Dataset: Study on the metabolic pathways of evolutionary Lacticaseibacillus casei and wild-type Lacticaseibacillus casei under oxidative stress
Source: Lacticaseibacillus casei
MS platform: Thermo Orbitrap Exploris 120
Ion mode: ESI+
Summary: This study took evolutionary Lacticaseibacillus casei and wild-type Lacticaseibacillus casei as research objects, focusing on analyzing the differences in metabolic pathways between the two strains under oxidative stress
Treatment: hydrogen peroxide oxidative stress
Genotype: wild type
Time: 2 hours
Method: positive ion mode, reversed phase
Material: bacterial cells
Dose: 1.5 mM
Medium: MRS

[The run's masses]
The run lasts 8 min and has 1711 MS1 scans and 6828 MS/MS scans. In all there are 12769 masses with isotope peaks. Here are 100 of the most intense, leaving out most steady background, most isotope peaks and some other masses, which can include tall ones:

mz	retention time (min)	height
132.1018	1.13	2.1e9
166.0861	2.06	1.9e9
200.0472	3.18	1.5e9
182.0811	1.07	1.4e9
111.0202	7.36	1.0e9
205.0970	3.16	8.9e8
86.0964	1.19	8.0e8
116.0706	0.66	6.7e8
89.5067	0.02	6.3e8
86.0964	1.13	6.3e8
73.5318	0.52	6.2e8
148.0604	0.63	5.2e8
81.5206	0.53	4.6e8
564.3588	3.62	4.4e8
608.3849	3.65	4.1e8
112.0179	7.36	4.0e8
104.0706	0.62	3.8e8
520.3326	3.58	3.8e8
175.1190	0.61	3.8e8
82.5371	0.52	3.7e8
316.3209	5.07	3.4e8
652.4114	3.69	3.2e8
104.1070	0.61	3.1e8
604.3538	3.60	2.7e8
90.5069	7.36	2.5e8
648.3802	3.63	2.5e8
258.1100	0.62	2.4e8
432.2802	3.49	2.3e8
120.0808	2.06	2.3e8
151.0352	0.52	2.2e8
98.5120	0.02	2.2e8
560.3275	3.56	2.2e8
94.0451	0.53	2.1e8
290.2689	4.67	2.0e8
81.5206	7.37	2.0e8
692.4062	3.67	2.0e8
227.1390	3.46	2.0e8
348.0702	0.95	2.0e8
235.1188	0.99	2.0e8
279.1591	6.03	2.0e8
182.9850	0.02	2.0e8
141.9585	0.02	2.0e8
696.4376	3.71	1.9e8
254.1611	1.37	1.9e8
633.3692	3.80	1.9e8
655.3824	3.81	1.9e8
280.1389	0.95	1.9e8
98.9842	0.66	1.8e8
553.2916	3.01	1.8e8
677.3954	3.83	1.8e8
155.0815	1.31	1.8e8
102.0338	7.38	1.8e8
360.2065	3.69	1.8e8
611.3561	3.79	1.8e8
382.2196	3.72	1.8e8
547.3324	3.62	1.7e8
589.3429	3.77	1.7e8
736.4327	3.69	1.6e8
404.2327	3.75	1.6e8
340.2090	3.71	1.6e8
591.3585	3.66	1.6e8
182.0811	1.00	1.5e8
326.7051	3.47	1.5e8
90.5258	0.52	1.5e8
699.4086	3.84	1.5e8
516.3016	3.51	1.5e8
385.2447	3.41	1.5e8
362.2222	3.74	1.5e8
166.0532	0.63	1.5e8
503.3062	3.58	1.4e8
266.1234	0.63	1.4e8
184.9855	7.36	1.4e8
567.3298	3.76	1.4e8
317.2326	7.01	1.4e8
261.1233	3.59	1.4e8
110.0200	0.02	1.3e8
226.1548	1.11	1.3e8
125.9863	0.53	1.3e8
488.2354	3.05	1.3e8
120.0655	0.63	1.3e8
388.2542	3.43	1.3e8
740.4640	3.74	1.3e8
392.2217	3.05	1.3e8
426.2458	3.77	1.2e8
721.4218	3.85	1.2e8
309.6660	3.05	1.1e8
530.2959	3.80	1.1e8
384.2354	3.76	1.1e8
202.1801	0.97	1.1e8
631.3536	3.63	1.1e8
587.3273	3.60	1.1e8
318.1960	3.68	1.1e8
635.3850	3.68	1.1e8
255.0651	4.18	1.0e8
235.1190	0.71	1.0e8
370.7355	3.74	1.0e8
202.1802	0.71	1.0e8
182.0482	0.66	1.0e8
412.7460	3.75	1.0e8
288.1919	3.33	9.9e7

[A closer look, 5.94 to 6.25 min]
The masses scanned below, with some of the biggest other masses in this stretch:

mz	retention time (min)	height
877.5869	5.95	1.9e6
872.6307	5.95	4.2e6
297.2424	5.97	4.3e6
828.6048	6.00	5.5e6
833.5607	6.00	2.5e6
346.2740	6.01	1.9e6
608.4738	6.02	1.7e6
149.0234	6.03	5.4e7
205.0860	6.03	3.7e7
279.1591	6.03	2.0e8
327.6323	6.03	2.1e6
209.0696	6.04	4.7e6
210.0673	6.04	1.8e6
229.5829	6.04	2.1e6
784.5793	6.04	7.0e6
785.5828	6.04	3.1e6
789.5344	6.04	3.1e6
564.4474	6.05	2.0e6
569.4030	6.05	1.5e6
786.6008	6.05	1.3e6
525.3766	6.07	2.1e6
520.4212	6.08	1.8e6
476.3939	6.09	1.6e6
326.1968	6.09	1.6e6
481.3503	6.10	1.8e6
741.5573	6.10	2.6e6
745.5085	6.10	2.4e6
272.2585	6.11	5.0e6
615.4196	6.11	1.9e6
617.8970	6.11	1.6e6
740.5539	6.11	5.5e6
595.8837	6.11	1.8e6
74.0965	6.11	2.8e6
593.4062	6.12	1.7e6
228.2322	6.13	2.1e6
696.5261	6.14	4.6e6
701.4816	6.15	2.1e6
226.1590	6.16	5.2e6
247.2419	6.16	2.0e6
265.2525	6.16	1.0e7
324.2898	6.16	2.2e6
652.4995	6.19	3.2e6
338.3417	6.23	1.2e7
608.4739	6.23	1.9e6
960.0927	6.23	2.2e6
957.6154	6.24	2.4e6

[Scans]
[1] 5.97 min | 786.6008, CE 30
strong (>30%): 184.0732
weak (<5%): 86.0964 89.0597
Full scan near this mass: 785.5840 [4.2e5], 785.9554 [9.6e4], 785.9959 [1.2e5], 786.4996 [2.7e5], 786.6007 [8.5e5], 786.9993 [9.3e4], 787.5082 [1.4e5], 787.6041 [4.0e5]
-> Fragments are those of a phosphatidylcholine. Mass fits PC 36:2, C44H84NO8P, as [M+H]+. Sum composition; the individual chains are not resolved.
Fragment ions: m/z 184.0732 C5H15NO4P+ | m/z 86.0964 C5H12N+

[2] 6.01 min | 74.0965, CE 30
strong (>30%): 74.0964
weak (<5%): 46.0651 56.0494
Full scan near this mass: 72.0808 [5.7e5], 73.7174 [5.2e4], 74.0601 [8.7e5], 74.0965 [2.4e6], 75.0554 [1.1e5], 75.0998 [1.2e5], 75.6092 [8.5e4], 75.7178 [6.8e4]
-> The ion is C4H12N+. Confidence 1.00.
Fragment ions: m/z 74.0964 C4H12N+ (precursor) | m/z 46.0651 C2H8N+

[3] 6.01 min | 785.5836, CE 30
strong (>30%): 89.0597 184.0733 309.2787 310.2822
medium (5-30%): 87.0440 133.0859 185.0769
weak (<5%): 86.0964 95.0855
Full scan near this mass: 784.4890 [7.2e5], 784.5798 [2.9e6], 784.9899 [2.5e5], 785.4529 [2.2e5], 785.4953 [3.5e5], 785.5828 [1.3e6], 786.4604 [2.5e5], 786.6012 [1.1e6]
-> Fragments with one fitting formula: 133.0859 C6H13O3+, 89.0597 C4H9O2+, 87.0440 C4H7O2+. Possible markers: 133.0859 (polyethylene glycol unit), 89.0597 (polyethylene glycol unit). Formula: undetermined. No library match.

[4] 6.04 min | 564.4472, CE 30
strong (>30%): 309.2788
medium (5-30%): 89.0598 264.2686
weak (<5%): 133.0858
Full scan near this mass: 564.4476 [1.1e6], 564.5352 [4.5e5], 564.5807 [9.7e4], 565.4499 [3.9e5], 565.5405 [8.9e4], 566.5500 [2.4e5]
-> [M+NH4]+ of C30H58O8; a weak lead is CCCCCCCCC=CCCCCCCCC(=O)OCCOCCOCCOCCOCCOCCO or something close to it. Confidence 0.69.
Fragment ions: m/z 309.2788 C20H37O2+ | m/z 264.2686 C18H34N+

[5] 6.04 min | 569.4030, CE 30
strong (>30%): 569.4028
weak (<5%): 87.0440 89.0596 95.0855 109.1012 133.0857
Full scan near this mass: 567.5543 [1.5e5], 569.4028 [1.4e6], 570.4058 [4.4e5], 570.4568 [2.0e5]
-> Comes out with scan 4, and together they fit one molecule, C30H58O8, as [M+NH4]+ there and [M+Na]+ here. [M+Na]+ of C30H58O8; a weak lead is CCCCCCCCC=CCCCCCCCC(=O)OCCOCCOCCOCCOCCOCCO or something close to it. Another ion of the same compound would help confirm this. Confidence 0.64.
Fragment ions: m/z 569.4028 C30H58NaO8+ (precursor) | m/z 109.1012 C8H13+ | m/z 95.0855 C7H11+ | m/z 87.0440 C4H7O2+

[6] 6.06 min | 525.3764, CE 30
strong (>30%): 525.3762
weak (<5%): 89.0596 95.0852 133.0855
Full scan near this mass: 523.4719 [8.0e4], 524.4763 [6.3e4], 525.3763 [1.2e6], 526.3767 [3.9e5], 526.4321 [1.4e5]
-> C28H54NaO7+; most likely C28H54O7 as [M+Na]+. No structure assigned. Another ion of the same compound would help confirm this. Confidence 0.81.
Fragment ions: m/z 525.3762 C28H54NaO7+ (precursor) | m/z 95.0852 C7H11+

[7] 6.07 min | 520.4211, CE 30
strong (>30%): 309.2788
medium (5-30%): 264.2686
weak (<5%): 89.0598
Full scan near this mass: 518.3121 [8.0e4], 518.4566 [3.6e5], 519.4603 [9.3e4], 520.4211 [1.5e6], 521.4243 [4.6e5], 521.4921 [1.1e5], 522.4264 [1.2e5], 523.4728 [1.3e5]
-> Comes out with scan 6, and the two masses fit one molecule, C28H54O7, as [M+Na]+ there and [M+NH4]+ here. That would make the ion C28H58NO7+.

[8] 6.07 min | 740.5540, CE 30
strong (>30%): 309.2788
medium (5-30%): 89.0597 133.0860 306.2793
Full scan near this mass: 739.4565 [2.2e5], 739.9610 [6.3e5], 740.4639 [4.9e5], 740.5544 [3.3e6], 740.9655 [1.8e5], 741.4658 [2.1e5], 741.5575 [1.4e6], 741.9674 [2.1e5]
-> C38H78NO12+; most likely C38H74O12 as [M+NH4]+. No structure assigned. Confidence 0.99. Likely class: Fatty Acyls.
Fragment ions: m/z 309.2788 C20H37O2+ | m/z 306.2793 C20H36NO+ | m/z 133.0860 C6H13O3+ | m/z 89.0597 C4H9O2+
Structure candidates for C38H74O12 [M+NH4]+, most likely first: CCCCCCCCC=CCCCCCCCC(=O)OCCOCCOCCOCCOCCOCCOCCOCCOCCOCCO (in silico): 22% | none of these: 78%

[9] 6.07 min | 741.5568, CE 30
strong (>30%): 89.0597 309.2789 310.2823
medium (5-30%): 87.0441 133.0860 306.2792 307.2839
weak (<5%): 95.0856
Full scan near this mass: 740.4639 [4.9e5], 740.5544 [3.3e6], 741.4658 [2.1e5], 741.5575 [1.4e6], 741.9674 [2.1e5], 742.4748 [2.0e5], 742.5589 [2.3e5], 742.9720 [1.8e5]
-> C38H78NO12+; most likely C38H74O12 as [M+NH4]+. No structure assigned. What was isolated is the M+1 isotope of that ion. Confidence 0.92.

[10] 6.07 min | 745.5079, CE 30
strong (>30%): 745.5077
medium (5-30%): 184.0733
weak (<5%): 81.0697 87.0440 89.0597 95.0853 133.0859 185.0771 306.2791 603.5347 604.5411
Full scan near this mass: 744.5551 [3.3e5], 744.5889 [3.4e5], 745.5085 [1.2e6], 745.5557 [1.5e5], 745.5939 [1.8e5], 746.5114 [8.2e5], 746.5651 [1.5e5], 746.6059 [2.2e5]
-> Comes out with scan 8, and together they fit one molecule, C38H74O12, as [M+NH4]+ there and [M+Na]+ here. Without that clue: Fragments with one fitting formula: 95.0853 C7H11+, 89.0597 C4H9O2+. Tentative formulas, best first: C39H70N4NaO8+ 0.49. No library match.

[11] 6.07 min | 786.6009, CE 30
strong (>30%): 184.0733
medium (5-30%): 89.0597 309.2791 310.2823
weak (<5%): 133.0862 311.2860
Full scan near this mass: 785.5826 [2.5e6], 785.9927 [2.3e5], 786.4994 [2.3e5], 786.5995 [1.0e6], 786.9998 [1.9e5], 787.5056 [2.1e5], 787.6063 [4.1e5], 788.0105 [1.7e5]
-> Lipid: PC 36:2 (C44H84NO8P, [M+H]+).
Fragment ions: m/z 309.2791 C20H37O2+ | m/z 184.0733 C5H15NO4P+

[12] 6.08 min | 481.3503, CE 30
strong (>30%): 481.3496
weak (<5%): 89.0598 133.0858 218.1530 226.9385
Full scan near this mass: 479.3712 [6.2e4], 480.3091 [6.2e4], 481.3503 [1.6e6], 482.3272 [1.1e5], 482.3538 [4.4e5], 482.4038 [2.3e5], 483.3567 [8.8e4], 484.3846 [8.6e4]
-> C26H50NaO6+; most likely C26H50O6 as [M+Na]+. No structure assigned. Another ion of the same compound would help confirm this. Confidence 0.91.

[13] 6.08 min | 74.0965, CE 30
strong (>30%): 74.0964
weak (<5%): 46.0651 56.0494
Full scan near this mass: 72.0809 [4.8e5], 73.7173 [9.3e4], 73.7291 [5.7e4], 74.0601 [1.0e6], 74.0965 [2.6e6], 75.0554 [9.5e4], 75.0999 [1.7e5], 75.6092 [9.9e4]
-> The ion is C4H12N+. Confidence 1.00.
Fragment ions: m/z 74.0964 C4H12N+ (precursor) | m/z 46.0651 C2H8N+

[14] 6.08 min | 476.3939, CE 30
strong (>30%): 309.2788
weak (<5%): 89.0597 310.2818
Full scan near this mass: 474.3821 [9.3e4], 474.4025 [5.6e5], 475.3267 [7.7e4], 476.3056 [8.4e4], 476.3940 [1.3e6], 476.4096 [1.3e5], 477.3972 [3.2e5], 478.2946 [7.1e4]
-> Elutes with scan 12, and the two masses fit one molecule, C26H50O6, as [M+Na]+ there and [M+NH4]+ here. So this ion is probably C26H54NO6+.

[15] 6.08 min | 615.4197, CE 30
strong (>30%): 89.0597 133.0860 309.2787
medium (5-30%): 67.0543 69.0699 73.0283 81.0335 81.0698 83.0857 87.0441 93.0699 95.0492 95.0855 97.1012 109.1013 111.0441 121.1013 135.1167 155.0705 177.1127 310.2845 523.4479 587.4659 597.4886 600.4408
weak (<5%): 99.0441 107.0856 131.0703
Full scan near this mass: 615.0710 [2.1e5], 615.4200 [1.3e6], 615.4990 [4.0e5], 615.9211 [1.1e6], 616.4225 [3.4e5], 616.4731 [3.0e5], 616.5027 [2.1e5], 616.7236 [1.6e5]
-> Fragments with one fitting formula: 155.0705 C8H11O3+, 135.1167 C10H15+, 133.0860 C6H13O3+, 121.1013 C9H13+, 111.0441 C6H7O2+, 109.1013 C8H13+, 97.1012 C7H13+, 95.0855 C7H11+, 95.0492 C6H7O+, 93.0699 C7H9+, 89.0597 C4H9O2+, 87.0441 C4H7O2+, 83.0857 C6H11+, 81.0698 C6H9+, 81.0335 C5H5O+, 73.0283 C3H5O2+, 69.0699 C5H9+, 67.0543 C5H7+. Possible markers: 133.0860 (polyethylene glycol unit), 89.0597 (polyethylene glycol unit). Formula: undetermined. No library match. The spectrum may be mixed.

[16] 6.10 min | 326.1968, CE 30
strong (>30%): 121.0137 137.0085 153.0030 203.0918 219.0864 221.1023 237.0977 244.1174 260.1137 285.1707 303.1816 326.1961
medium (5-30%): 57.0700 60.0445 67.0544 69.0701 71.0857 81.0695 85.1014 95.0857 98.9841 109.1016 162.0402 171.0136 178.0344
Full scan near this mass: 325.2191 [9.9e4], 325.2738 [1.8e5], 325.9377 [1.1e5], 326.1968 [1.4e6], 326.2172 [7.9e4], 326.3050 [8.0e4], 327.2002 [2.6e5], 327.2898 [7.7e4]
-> Fragments with one fitting formula: 95.0857 C7H11+, 85.1014 C6H13+, 81.0695 C6H9+, 71.0857 C5H11+, 69.0701 C5H9+, 67.0544 C5H7+, 60.0445 C2H6NO+, 57.0700 C4H9+. Formula: undetermined. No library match.

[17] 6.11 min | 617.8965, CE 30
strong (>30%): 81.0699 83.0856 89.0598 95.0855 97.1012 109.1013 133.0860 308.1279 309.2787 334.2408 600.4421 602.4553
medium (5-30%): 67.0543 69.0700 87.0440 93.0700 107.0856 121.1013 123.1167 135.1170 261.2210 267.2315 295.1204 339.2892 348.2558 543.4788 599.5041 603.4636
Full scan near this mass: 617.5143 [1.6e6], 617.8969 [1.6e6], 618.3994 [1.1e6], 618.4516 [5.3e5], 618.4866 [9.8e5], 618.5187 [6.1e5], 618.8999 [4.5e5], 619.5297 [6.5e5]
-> Fragments with one fitting formula: 135.1170 C10H15+, 133.0860 C6H13O3+, 123.1167 C9H15+, 121.1013 C9H13+, 109.1013 C8H13+, 107.0856 C8H11+, 97.1012 C7H13+, 95.0855 C7H11+, 93.0700 C7H9+, 89.0598 C4H9O2+, 87.0440 C4H7O2+, 83.0856 C6H11+, 81.0699 C6H9+, 69.0700 C5H9+, 67.0543 C5H7+. Possible markers: 133.0860 (polyethylene glycol unit), 89.0598 (polyethylene glycol unit). Formula: undetermined. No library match. The spectrum may be mixed.

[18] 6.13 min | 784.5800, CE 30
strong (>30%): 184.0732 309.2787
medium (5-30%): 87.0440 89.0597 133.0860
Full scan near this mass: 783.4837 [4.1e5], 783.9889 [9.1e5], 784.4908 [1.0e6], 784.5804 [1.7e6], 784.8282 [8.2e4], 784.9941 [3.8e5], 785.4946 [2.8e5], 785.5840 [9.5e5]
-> Fragments with one fitting formula: 133.0860 C6H13O3+, 89.0597 C4H9O2+, 87.0440 C4H7O2+. Possible markers: 133.0860 (polyethylene glycol unit), 89.0597 (polyethylene glycol unit). Formula: undetermined. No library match. The spectrum may be mixed.

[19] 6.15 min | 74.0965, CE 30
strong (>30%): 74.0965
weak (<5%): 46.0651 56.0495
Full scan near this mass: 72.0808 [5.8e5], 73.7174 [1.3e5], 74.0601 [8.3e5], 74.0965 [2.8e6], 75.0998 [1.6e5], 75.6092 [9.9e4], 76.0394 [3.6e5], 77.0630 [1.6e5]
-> The ion is C4H12N+. Confidence 1.00.
Fragment ions: m/z 74.0965 C4H12N+ (precursor) | m/z 46.0651 C2H8N+

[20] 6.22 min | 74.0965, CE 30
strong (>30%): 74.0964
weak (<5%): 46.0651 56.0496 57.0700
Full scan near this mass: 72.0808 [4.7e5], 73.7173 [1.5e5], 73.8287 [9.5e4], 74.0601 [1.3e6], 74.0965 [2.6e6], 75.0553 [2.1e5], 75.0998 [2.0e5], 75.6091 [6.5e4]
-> The ion is C4H12N+. Confidence 1.00.
Fragment ions: m/z 74.0964 C4H12N+ (precursor) | m/z 57.0700 C4H9+ | m/z 46.0651 C2H8N+

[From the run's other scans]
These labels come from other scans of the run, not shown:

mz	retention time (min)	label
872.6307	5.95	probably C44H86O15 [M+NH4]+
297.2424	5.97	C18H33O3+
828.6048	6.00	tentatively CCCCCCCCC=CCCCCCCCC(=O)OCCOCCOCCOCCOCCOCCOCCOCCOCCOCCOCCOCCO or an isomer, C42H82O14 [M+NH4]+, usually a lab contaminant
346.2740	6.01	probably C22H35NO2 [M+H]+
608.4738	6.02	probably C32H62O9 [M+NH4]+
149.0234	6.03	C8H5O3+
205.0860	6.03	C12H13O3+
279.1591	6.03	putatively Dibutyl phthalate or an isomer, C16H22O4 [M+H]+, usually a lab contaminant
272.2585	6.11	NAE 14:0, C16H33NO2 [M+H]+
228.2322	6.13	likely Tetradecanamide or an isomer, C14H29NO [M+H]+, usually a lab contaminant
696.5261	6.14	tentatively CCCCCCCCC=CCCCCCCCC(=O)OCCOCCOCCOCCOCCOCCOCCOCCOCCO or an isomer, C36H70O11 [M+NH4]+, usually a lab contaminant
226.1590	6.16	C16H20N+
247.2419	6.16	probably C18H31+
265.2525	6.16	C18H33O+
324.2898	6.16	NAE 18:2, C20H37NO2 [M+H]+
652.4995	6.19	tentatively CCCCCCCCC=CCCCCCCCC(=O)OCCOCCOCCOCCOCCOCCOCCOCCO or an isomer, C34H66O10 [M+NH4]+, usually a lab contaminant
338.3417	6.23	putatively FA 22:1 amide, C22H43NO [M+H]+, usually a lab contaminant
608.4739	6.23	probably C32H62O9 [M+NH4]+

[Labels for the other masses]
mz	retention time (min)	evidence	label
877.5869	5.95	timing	probably [M+Na]+ of the molecule that gives 872.6307 (C44H86O15)
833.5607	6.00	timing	probably [M+Na]+ of the molecule that gives 828.6048 (C42H82O14), usually a lab contaminant
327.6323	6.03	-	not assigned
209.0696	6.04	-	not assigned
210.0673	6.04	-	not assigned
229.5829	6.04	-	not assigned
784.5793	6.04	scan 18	not assigned
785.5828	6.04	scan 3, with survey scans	probably an isotope peak of 784.5793
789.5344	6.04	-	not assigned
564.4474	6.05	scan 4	tentatively CCCCCCCCC=CCCCCCCCC(=O)OCCOCCOCCOCCOCCOCCO or an isomer, C30H58O8 [M+NH4]+, usually a lab contaminant
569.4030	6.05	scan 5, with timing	probably [M+Na]+ of the molecule that gives 564.4474 (tentatively CCCCCCCCC=CCCCCCCCC(=O)OCCOCCOCCOCCOCCOCCO or an isomer), usually a lab contaminant
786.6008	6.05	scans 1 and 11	PC 36:2, C44H84NO8P [M+H]+
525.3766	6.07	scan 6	probably C28H54O7 [M+Na]+
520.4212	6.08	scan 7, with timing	probably [M+NH4]+ of the molecule that gives 525.3766 (C28H54O7)
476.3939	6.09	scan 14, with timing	probably [M+NH4]+ of the molecule that gives 481.3503 (C26H50O6)
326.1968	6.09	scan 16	not assigned
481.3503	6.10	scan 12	probably C26H50O6 [M+Na]+
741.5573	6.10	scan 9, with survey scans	probably an isotope peak of 740.5539
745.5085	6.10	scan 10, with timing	probably [M+Na]+ of the molecule that gives 740.5539 (C38H74O12)
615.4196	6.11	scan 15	not assigned
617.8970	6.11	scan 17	not assigned
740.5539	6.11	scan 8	probably C38H74O12 [M+NH4]+
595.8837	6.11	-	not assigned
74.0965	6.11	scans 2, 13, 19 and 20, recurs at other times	C4H12N+ (perhaps background, or a peak's tail)
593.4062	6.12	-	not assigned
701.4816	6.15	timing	probably [M+Na]+ of the molecule that gives 696.5261 (C36H70O11), usually a lab contaminant
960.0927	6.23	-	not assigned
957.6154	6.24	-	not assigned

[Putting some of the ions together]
- At 5.95 min, 2 masses probably come from one molecule, C44H86O15: 872.6307 [M+NH4]+ and 877.5869 [M+Na]+.
- At 6.00 min, 2 masses probably come from one molecule, tentatively CCCCCCCCC=CCCCCCCCC(=O)OCCOCCOCCOCCOCCOCCOCCOCCOCCOCCOCCOCCO or an isomer (C42H82O14), usually a lab contaminant: 828.6048 [M+NH4]+ and 833.5607 [M+Na]+.
- At 6.05 min, 2 masses probably come from one molecule, tentatively CCCCCCCCC=CCCCCCCCC(=O)OCCOCCOCCOCCOCCOCCO or an isomer (C30H58O8), usually a lab contaminant: 564.4474 [M+NH4]+ and 569.4030 [M+Na]+.
- At 6.07 min, 2 masses probably come from one molecule, C28H54O7: 525.3766 [M+Na]+ and 520.4212 [M+NH4]+.
- At 6.10 min, 2 masses probably come from one molecule, C26H50O6: 481.3503 [M+Na]+ and 476.3939 [M+NH4]+.
- At 6.11 min, 2 masses probably come from one molecule, C38H74O12: 740.5539 [M+NH4]+ and 745.5085 [M+Na]+.
- At 6.14 min, 2 masses probably come from one molecule, tentatively CCCCCCCCC=CCCCCCCCC(=O)OCCOCCOCCOCCOCCOCCOCCOCCOCCO or an isomer (C36H70O11), usually a lab contaminant: 696.5261 [M+NH4]+ and 701.4816 [M+Na]+.